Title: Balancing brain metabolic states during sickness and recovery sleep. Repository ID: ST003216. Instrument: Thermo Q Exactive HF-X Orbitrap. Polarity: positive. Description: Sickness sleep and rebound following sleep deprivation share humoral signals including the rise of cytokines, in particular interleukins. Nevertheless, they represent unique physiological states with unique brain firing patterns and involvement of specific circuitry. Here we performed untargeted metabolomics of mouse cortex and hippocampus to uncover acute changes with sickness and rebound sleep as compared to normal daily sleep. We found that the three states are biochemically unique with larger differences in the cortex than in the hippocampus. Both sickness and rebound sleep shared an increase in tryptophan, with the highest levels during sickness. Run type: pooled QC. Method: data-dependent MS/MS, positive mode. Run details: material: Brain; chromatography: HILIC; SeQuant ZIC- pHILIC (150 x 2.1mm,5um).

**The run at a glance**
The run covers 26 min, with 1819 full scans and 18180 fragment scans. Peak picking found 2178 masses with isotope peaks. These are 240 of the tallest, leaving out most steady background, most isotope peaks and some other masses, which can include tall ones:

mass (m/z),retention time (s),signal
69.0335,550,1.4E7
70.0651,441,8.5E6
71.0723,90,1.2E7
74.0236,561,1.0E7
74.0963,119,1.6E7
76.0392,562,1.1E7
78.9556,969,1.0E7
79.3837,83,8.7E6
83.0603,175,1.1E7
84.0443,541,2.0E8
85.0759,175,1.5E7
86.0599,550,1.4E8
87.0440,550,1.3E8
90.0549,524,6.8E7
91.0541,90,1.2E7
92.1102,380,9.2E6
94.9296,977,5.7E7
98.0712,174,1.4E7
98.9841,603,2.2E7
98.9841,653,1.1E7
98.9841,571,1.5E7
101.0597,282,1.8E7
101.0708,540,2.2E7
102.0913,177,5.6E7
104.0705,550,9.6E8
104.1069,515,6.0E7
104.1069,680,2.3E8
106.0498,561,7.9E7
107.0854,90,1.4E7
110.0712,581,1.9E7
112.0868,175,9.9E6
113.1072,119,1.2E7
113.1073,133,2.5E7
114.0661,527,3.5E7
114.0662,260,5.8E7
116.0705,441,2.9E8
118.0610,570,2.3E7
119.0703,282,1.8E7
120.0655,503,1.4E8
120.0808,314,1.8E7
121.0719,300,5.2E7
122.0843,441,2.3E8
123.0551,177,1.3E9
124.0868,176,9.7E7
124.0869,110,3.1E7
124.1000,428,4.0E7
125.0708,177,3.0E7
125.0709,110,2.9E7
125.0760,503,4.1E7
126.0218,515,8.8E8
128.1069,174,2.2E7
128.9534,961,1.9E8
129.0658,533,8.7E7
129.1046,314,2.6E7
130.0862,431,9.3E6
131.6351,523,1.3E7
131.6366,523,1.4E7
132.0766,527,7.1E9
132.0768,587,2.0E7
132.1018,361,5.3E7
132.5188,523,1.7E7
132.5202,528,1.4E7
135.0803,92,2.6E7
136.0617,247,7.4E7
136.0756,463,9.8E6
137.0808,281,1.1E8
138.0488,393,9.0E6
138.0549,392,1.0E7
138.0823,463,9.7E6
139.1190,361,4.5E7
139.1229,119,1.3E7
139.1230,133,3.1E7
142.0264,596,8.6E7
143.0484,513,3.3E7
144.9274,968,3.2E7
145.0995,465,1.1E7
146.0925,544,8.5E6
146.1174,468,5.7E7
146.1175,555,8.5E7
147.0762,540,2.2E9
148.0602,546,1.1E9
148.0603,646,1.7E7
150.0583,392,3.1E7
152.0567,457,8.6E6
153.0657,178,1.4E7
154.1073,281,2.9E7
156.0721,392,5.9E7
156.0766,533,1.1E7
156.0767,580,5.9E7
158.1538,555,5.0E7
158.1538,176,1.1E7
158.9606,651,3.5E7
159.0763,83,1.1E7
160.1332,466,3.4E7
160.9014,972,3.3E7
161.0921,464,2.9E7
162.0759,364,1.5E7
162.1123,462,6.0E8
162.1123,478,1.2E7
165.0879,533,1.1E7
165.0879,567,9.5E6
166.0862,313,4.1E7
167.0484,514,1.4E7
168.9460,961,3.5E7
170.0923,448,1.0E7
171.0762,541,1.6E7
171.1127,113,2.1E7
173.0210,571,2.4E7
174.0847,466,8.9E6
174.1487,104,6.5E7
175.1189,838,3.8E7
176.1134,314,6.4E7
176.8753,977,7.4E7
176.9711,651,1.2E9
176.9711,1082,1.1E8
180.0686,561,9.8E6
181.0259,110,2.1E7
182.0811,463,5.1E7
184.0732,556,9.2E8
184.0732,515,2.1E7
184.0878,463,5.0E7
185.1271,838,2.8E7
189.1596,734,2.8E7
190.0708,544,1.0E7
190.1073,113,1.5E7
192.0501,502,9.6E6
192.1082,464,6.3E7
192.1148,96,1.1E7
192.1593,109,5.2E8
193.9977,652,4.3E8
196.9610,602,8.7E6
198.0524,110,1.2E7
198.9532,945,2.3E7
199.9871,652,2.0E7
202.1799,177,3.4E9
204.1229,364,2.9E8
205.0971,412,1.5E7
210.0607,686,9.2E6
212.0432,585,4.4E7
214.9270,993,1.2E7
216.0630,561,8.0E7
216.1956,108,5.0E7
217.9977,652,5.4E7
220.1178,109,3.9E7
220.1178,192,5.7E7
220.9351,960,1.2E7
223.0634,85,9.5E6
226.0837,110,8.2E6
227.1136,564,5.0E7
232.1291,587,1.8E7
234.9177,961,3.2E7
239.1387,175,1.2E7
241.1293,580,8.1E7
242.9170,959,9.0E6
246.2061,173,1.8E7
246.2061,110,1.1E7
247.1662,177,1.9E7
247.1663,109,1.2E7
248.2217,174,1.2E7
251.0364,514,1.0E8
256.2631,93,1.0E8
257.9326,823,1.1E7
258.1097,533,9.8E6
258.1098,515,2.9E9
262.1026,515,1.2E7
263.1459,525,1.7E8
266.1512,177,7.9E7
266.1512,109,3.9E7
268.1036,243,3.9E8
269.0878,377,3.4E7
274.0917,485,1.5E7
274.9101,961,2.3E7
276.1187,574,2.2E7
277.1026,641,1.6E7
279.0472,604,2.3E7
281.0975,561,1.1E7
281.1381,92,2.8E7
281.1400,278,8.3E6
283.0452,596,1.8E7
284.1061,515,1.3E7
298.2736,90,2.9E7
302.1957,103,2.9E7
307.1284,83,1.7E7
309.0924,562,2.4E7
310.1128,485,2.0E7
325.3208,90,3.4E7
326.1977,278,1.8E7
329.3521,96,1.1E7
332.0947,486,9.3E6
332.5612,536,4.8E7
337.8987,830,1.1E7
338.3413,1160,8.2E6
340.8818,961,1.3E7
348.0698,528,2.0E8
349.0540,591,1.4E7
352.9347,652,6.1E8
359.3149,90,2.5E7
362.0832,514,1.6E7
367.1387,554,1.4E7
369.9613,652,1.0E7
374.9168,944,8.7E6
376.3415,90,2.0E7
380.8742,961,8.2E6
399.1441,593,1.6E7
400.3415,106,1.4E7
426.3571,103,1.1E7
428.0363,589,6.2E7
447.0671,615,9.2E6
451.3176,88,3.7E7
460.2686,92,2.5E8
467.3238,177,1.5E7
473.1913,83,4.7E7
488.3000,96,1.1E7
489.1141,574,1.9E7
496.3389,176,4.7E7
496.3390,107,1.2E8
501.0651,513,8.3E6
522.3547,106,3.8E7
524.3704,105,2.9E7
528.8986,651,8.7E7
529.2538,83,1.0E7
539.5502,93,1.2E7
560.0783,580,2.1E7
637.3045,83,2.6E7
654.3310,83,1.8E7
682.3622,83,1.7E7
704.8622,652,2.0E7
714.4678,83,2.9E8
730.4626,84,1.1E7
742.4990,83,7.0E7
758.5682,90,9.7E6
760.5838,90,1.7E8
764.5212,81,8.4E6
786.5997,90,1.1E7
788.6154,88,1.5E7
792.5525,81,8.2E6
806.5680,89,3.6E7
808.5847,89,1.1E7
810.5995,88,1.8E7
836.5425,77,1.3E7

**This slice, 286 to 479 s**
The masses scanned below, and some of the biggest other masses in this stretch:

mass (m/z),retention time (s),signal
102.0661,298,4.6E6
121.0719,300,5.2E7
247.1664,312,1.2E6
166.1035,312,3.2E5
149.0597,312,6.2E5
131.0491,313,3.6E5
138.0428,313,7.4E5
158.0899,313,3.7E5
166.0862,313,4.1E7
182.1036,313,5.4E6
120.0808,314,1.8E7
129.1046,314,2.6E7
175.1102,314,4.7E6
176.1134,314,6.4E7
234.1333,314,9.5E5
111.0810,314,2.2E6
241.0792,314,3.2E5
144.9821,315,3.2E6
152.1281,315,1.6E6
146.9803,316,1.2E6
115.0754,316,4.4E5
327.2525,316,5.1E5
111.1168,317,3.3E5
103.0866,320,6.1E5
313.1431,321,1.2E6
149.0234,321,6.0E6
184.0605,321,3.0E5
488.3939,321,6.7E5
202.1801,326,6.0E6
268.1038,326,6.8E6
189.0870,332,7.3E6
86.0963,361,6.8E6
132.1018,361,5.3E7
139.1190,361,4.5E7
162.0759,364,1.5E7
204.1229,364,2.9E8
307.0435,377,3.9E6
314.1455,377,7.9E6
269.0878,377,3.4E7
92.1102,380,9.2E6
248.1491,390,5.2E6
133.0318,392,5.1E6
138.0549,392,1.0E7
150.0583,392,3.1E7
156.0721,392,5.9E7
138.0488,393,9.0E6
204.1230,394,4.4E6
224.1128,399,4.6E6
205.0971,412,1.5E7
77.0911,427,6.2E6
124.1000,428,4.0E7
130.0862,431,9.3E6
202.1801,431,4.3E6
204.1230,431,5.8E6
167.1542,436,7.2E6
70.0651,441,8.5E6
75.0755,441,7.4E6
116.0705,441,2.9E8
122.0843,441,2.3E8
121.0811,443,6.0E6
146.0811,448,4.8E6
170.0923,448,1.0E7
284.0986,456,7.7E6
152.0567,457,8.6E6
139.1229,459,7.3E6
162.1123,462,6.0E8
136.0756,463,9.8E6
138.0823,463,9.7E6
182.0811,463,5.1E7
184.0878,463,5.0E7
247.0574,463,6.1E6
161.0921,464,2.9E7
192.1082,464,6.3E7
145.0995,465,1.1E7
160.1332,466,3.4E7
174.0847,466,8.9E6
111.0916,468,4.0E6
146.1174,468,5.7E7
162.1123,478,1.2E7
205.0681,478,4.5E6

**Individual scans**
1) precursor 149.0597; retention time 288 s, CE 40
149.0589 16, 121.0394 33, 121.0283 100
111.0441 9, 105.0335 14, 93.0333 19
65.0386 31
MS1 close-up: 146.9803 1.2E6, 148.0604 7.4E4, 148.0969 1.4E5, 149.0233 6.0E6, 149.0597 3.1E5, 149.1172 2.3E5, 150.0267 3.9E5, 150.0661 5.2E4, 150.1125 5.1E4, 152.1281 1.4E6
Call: Composition C9H9O2+; not identified further. (p = 1.00).
Peak formulas, by exact mass:
- 65.0386: C5H5+ (loss of C4H4O2)
- 93.0333: C6H5O+ (loss of C3H4O)
- 105.0335: C7H5O+ (loss of C2H4O)
- 111.0441: C6H7O2+ (loss of C3H2)
- 121.0283: C7H5O2+ (loss of C2H4)
- 149.0589: precursor
Structure candidates for C9H10O3 [M+H-H2O]+, most likely first:
- 0.20 Ethyl salicylate, CCOC(=O)c1ccccc1O
- 0.03 2-Ethoxybenzoic acid, CCOc1ccccc1C(=O)O
- 0.77 none of these

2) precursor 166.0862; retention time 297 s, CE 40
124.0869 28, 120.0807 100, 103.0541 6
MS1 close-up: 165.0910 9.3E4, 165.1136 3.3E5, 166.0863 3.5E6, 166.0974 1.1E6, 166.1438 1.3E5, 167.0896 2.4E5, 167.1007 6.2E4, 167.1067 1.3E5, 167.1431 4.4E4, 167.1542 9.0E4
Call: [M+H]+ of Phenylalanine (C9H11NO2); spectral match. NC(Cc1ccccc1)C(=O)O A positional isomer or stereoisomer could give the same spectrum.
Peak formulas, by exact mass:
- 103.0541: C8H7+ (loss of CH5NO2)
- 120.0807: C8H10N+ (loss of CH2O2)

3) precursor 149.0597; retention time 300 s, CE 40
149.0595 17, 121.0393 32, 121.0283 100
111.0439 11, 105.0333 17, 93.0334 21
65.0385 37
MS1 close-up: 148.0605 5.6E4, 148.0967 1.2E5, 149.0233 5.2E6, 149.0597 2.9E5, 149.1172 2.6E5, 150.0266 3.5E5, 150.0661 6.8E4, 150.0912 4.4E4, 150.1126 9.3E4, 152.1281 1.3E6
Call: Composition C9H9O2+; not identified further. (p = 1.00).
Peak formulas, by exact mass:
- 65.0385: C5H5+ (loss of C4H4O2)
- 93.0334: C6H5O+ (loss of C3H4O)
- 105.0333: C7H5O+ (loss of C2H4O)
- 111.0439: C6H7O2+ (loss of C3H2)
- 121.0283: C7H5O2+ (loss of C2H4)
- 149.0595: precursor
Structure candidates for C9H10O3 [M+H-H2O]+, most likely first:
- 0.20 Ethyl salicylate, CCOC(=O)c1ccccc1O
- 0.03 2-Ethoxybenzoic acid, CCOc1ccccc1C(=O)O
- 0.77 none of these

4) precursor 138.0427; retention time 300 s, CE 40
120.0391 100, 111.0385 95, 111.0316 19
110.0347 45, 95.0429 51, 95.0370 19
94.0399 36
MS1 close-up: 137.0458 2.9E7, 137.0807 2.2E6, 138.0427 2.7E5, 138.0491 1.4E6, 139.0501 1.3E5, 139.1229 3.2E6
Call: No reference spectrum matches. No formula scored well. Fragments with one fitting formula: 110.0347 C4H4N3O+, 94.0399 C4H4N3+. The spectrum may be mixed.

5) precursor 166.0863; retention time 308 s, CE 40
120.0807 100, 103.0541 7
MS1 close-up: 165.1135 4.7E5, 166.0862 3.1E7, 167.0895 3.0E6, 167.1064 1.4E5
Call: Composition C9H12NO2+; not identified further. (p = 1.00).
Peak formulas, by exact mass:
- 103.0541: C8H7+ (loss of CH5NO2)
- 120.0807: C8H10N+ (loss of CH2O2)

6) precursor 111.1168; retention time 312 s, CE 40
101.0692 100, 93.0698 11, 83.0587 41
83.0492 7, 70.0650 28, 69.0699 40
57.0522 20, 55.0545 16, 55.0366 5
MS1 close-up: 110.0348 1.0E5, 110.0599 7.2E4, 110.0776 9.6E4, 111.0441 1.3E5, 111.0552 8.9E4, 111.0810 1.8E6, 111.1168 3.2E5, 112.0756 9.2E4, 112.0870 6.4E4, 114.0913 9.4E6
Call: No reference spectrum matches. No formula scored well. Precursor loses C3H6 to 69.0699. Fragments with one fitting formula: 69.0699 C5H9+, 55.0545 C4H7+. The spectrum may be mixed.

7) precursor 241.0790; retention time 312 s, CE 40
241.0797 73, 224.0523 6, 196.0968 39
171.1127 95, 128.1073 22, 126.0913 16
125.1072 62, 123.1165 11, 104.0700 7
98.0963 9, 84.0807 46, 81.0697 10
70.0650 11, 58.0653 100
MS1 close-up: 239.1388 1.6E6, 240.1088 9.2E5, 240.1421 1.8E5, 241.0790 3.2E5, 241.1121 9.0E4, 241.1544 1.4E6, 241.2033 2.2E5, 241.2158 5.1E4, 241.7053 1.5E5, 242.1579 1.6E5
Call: Likely formula C8H14N2O5 ([M+Na]+, ion C8H14N2NaO5+). (p = 0.91). Class: Carboxylic acids and derivatives. This ion alone may not settle the call.
Peak formulas, by exact mass:
- 58.0653: C3H8N+
- 70.0650: C4H8N+
- 81.0697: C6H9+
- 84.0807: C5H10N+
- 98.0963: C6H12N+
- 104.0700: C4H10NO2+
- 126.0913: C7H12NO+
- 128.1073: C7H14NO+
- 224.0523: C8H11NNaO5+ (loss of NH3)
- 241.0797: precursor

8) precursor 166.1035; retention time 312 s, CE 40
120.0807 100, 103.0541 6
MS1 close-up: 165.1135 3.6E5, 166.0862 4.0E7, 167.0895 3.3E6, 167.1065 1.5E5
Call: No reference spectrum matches. No formula scored well. The spectrum may be mixed.

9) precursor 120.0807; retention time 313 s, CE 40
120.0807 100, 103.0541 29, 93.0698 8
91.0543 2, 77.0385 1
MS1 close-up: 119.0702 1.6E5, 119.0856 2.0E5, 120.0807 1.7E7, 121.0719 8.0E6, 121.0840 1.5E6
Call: This mass peaks at the same time as that of scan 2, whose fragments include this mass, so it may be a piece formed before the scan. From this scan alone: Composition C8H10N+; not identified further. (p = 1.00).
Peak formulas, by exact mass:
- 77.0385: C6H5+ (loss of C2H5N)
- 91.0543: C7H7+ (loss of CH3N)
- 93.0698: C7H9+ (loss of HCN)
- 103.0541: C8H7+ (loss of NH3)
- 120.0807: precursor

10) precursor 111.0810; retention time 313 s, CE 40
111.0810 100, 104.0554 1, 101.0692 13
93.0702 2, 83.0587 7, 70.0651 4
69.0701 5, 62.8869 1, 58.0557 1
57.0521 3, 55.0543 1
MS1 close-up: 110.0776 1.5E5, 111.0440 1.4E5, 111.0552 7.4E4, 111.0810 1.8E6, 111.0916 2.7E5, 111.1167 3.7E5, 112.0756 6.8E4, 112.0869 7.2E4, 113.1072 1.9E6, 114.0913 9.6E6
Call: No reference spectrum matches. No formula scored well. Precursor loses H2O to 93.0702, C2H2O to 69.0701. Fragments with one fitting formula: 93.0702 C7H9+, 70.0651 C4H8N+, 69.0701 C5H9+, 55.0543 C4H7+. Commonly read as 70.0651 (proline immonium), though other structures fit.

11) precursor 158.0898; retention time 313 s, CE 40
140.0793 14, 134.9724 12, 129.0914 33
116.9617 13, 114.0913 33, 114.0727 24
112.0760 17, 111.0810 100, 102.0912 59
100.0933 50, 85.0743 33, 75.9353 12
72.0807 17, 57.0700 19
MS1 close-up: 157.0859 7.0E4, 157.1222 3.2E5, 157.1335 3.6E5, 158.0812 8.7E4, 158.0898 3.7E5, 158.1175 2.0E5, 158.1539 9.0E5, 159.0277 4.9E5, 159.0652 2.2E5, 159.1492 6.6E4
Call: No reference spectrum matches. No formula scored well. The spectrum may be mixed.

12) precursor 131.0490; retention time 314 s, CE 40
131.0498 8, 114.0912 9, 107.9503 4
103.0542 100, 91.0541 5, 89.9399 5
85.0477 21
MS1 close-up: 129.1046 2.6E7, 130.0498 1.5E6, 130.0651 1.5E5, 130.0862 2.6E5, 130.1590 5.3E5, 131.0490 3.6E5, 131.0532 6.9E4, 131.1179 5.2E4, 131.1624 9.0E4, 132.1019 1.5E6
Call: Composition C9H7O+; not identified further. This ion alone may not settle the call. (p = 0.98).
Peak formulas, by exact mass:
- 103.0542: C8H7+ (loss of CO)
- 131.0498: precursor

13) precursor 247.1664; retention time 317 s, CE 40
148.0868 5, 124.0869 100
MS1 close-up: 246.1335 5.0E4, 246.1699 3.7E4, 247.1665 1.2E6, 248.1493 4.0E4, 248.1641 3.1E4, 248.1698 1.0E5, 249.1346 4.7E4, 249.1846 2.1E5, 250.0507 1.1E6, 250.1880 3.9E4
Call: Best ion formula, uncertain: C12H19N6+. (p = 0.74).
Peak formulas, by exact mass:
- 124.0869: C6H10N3+
- 148.0868: C8H10N3+ (loss of C4H9N3)

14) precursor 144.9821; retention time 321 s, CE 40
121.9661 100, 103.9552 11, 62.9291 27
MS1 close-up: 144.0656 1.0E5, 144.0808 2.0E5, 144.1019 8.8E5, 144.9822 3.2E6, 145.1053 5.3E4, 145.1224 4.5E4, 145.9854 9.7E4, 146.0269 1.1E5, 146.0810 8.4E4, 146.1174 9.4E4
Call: Likely inorganic or metal-containing ion. (p = 0.80)

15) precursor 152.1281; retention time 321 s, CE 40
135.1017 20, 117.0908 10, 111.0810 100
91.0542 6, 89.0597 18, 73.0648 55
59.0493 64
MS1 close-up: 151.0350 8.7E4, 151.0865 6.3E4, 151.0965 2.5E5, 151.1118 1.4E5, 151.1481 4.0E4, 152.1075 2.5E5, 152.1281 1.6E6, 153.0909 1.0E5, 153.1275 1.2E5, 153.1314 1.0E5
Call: Likely formula C6H14O3 ([M+NH4]+, ion C6H18NO3+). (p = 1.00). Class: Organooxygen compounds.
Peak formulas, by exact mass:
- 59.0493: C3H7O+
- 73.0648: C4H9O+
- 89.0597: C4H9O2+
- 117.0908: C6H13O2+ (loss of H2O + NH3)
- 135.1017: C6H15O3+ (loss of NH3)
Structure candidates for C6H14O3 [M+NH4]+, most likely first:
- 0.32 2-(2-Ethoxyethoxy)ethanol, CCOCCOCCO
- 0.03 3-(3-hydroxypropoxy)propan-1-ol, OCCCOCCCO
- 0.65 none of these

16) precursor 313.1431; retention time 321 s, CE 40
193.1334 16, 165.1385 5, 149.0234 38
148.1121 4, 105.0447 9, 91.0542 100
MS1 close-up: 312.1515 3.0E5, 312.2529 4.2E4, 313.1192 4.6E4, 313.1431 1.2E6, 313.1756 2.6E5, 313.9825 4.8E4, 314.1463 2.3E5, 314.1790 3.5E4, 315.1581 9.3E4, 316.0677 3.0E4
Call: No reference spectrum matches. No formula scored well. Fragments with one fitting formula: 105.0447 C6H5N2+, 91.0542 C7H7+. Commonly read as 91.0542 (benzyl or tropylium), though other structures fit.

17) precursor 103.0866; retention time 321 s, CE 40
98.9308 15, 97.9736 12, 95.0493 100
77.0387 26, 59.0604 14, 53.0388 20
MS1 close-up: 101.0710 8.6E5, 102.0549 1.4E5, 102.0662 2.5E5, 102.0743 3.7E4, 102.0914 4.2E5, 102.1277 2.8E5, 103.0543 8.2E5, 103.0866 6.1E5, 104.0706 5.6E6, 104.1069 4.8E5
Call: Composition C4H11N2O+; not identified further. This ion alone may not settle the call. The spectrum may be mixed.

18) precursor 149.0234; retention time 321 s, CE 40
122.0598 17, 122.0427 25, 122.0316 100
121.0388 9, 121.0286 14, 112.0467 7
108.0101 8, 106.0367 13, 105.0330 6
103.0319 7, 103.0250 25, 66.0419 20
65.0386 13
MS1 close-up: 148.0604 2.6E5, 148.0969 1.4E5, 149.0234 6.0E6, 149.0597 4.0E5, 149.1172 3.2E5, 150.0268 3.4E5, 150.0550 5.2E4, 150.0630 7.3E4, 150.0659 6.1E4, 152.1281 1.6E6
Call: Best ion formula, uncertain: C8H5O3+. Much of the strong signal is not assigned to this ion.

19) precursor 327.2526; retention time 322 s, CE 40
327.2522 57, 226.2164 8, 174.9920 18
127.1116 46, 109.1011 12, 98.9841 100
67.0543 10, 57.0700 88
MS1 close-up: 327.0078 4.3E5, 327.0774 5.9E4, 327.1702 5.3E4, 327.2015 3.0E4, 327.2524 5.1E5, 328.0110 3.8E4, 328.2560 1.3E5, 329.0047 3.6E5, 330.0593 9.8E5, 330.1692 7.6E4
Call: Composition C19H35O4+; not identified further. May be an in-source fragment. (p = 0.98) The spectrum may be mixed.
Peak formulas, by exact mass:
- 57.0700: C4H9+
- 67.0543: C5H7+
- 109.1011: C8H13+
- 127.1116: C8H15O+
- 327.2522: precursor

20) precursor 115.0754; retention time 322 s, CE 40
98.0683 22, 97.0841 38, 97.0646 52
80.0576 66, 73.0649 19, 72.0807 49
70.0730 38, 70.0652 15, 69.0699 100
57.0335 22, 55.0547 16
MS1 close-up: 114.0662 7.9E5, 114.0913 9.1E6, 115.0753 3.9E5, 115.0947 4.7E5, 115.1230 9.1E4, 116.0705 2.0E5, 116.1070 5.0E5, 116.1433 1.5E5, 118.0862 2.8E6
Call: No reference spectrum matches. No formula scored well. Precursor loses H2O to 97.0646, CH2O2 to 69.0699. Fragments with one fitting formula: 97.0646 C6H9O+, 73.0649 C4H9O+, 70.0652 C4H8N+, 69.0699 C5H9+, 57.0335 C3H5O+, 55.0547 C4H7+. The spectrum may be mixed.

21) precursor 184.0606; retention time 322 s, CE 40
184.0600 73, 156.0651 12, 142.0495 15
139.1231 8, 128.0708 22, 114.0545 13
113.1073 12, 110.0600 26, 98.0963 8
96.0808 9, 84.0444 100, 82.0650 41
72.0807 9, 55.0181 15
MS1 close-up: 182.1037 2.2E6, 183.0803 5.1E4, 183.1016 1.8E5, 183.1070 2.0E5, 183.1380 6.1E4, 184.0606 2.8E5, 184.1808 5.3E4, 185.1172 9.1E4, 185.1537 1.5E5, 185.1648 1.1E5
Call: Composition C8H10NO4+; not identified further. May be an in-source fragment. (p = 0.99).
Peak formulas, by exact mass:
- 55.0181: C3H3O+
- 82.0650: C5H8N+
- 84.0444: C4H6NO+
- 96.0808: C6H10N+ (loss of C2O4)
- 110.0600: C6H8NO+ (loss of C2H2O3)
- 114.0545: C5H8NO2+ (loss of C3H2O2)
- 128.0708: C6H10NO2+ (loss of C2O2)
- 142.0495: C6H8NO3+ (loss of C2H2O)
- 156.0651: C7H10NO3+ (loss of CO)
- 184.0600: precursor

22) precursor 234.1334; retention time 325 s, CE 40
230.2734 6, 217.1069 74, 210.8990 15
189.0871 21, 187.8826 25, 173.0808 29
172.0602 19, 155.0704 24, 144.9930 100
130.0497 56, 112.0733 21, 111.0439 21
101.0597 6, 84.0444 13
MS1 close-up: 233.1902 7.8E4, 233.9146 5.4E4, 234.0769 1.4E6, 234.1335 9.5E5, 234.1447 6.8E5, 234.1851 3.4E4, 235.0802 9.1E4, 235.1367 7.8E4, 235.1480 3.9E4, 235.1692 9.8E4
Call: Best ion formula, uncertain: C10H20NO5+. (p = 0.89) The spectrum may be mixed.
Peak formulas, by exact mass:
- 101.0597: C5H9O2+
- 111.0439: C6H7O2+
- 155.0704: C8H11O3+
- 172.0602: C7H10NO4+
- 173.0808: C8H13O4+ (loss of C2H7NO)
- 217.1069: C10H17O5+ (loss of NH3)

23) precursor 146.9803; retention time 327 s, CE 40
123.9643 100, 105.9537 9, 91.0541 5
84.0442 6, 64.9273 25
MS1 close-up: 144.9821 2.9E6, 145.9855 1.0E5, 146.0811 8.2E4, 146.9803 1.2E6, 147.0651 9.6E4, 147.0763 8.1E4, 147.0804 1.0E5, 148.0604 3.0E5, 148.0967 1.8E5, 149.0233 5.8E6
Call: Likely inorganic or metal-containing ion. (p = 0.80)

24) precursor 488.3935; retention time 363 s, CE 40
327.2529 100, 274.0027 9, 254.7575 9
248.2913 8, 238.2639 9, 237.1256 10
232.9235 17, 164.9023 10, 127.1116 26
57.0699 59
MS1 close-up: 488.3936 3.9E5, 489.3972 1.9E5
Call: Best ion formula, uncertain: C27H54NO6+.
Peak formulas, by exact mass:
- 57.0699: C4H9+
- 127.1116: C8H15O+
- 327.2529: C19H35O4+

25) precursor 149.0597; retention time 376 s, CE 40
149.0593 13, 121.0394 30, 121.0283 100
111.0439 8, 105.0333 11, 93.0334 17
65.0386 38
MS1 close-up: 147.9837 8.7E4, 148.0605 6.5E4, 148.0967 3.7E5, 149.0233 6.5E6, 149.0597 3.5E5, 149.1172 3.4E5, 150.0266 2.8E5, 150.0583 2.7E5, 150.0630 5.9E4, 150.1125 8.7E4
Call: Composition C9H9O2+; not identified further. (p = 1.00).
Peak formulas, by exact mass:
- 65.0386: C5H5+ (loss of C4H4O2)
- 93.0334: C6H5O+ (loss of C3H4O)
- 105.0333: C7H5O+ (loss of C2H4O)
- 111.0439: C6H7O2+ (loss of C3H2)
- 121.0283: C7H5O2+ (loss of C2H4)
- 149.0593: precursor
Structure candidates for C9H10O3 [M+H-H2O]+, most likely first:
- 0.20 Ethyl salicylate, CCOC(=O)c1ccccc1O
- 0.03 2-Ethoxybenzoic acid, CCOc1ccccc1C(=O)O
- 0.77 none of these

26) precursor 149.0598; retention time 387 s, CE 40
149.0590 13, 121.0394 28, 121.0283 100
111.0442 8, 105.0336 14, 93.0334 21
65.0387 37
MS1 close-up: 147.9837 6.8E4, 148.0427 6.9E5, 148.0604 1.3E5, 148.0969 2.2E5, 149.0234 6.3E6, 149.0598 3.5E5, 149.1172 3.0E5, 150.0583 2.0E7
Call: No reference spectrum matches. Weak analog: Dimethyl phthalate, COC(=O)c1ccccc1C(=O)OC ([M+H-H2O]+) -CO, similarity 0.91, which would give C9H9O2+. No formula scored well. Precursor loses C2H4 to 121.0283. Fragments with one fitting formula: 93.0334 C6H5O+, 65.0387 C5H5+. The spectrum may be mixed.

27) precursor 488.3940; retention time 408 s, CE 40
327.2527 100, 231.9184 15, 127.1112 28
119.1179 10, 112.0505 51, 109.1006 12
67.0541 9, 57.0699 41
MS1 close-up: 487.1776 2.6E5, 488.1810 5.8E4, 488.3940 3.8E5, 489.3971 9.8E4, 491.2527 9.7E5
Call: Best ion formula, uncertain: C27H54NO6+.
Peak formulas, by exact mass:
- 57.0699: C4H9+
- 67.0541: C5H7+
- 109.1006: C8H13+
- 127.1112: C8H15O+
- 327.2527: C19H35O4+

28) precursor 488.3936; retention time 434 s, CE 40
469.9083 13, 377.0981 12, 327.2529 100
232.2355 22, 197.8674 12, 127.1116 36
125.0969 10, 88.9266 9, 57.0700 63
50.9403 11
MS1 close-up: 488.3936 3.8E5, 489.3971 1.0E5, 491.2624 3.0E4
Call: Best ion formula, uncertain: C27H54NO6+.
Peak formulas, by exact mass:
- 57.0700: C4H9+
- 125.0969: C8H13O+
- 127.1116: C8H15O+
- 327.2529: C19H35O4+

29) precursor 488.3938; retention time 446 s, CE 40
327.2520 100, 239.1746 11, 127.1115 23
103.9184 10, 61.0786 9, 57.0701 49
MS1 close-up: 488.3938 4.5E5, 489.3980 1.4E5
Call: Best ion formula, uncertain: C27H54NO6+.
Peak formulas, by exact mass:
- 57.0701: C4H9+
- 127.1115: C8H15O+
- 327.2520: C19H35O4+

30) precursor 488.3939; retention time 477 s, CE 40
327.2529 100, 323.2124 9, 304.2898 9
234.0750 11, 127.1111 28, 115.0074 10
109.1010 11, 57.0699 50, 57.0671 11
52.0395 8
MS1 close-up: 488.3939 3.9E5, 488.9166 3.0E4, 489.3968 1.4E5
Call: Best ion formula, uncertain: C27H54NO6+.
Peak formulas, by exact mass:
- 57.0699: C4H9+
- 109.1010: C8H13+
- 127.1111: C8H15O+
- 327.2529: C19H35O4+

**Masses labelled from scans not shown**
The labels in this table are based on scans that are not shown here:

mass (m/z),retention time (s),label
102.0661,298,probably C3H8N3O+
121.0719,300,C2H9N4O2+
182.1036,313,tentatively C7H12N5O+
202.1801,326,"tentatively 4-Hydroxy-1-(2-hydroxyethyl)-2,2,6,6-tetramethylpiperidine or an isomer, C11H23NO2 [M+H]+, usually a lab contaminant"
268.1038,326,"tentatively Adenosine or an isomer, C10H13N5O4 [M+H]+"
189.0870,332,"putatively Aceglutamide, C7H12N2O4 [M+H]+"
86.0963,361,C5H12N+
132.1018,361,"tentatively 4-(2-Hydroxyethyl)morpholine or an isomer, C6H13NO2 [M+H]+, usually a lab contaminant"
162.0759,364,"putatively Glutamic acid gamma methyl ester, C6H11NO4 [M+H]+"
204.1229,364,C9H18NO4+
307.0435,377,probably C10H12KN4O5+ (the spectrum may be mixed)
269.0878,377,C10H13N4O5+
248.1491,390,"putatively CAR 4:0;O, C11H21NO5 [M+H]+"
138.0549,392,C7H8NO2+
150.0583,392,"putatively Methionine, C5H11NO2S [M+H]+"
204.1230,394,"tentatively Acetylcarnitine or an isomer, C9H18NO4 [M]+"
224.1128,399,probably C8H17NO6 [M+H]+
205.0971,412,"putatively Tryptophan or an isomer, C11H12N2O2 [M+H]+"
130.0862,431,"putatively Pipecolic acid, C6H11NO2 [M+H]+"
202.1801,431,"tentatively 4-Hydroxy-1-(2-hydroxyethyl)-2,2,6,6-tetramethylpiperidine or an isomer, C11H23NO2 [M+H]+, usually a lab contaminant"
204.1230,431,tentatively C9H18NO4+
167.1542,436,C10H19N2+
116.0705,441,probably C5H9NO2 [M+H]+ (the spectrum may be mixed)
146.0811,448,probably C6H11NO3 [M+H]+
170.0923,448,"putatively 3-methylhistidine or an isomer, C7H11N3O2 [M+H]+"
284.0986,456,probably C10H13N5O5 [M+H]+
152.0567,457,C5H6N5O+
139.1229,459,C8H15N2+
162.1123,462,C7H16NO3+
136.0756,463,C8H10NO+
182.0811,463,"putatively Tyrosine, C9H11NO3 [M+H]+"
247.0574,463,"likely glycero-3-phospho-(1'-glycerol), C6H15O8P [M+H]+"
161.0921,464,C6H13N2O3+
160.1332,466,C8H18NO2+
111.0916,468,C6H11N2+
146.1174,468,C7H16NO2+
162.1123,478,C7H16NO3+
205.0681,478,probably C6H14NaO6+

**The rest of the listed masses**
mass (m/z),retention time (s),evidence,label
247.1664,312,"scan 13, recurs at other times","tentatively C12H19N6+ (perhaps background, or a peak's tail)"
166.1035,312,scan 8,not assigned
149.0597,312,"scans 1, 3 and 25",C9H9O2+
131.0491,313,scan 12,probably C9H7O+
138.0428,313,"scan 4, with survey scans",probably an isotope peak of 137.0458
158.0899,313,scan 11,not assigned
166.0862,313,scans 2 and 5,"putatively Phenylalanine, C9H11NO2 [M+H]+"
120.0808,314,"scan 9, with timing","C8H10N+, probably an in-source fragment of the molecule that gives 166.0862 (putatively Phenylalanine)"
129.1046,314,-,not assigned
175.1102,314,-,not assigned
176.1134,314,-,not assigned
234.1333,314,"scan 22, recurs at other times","tentatively C10H20NO5+ (the spectrum may be mixed) (perhaps background, or a peak's tail)"
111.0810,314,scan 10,not assigned
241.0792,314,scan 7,probably C8H14N2O5 [M+Na]+
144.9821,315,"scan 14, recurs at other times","probably an inorganic or metal-containing ion (perhaps background, or a peak's tail)"
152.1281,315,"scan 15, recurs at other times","probably C6H14O3 [M+NH4]+ (perhaps background, or a peak's tail)"
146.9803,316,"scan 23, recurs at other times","probably an inorganic or metal-containing ion (perhaps background, or a peak's tail)"
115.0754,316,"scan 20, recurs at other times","not assigned (perhaps background, or a peak's tail)"
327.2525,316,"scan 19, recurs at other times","probably C19H35O4+ (the spectrum may be mixed) (perhaps background, or a peak's tail)"
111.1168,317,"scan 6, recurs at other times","not assigned (perhaps background, or a peak's tail)"
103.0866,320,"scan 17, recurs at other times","probably C4H11N2O+ (the spectrum may be mixed) (perhaps background, or a peak's tail)"
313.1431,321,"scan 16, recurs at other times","not assigned (perhaps background, or a peak's tail)"
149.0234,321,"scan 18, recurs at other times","tentatively C8H5O3+ (the spectrum may be mixed) (perhaps background, or a peak's tail)"
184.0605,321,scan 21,C8H10NO4+
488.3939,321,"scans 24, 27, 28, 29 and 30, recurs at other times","tentatively C27H54NO6+ (perhaps background, or a peak's tail)"
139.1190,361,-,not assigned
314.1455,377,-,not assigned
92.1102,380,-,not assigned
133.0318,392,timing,probably [M+H-NH3]+ of the molecule that gives 150.0583 (putatively Methionine)
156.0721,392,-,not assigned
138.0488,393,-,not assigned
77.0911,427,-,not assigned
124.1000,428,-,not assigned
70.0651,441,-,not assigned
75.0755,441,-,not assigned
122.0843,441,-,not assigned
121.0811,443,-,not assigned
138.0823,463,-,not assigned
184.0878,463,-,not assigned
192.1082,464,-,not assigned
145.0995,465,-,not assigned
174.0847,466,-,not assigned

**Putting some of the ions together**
- At 313 s, 2 masses probably come from one molecule, putatively Phenylalanine (C9H11NO2): 166.0862 [M+H]+ and 120.0808 fragment.
- At 392 s, 2 masses probably come from one molecule, putatively Methionine (C5H11NO2S): 150.0583 [M+H]+ and 133.0318 [M+H-NH3]+.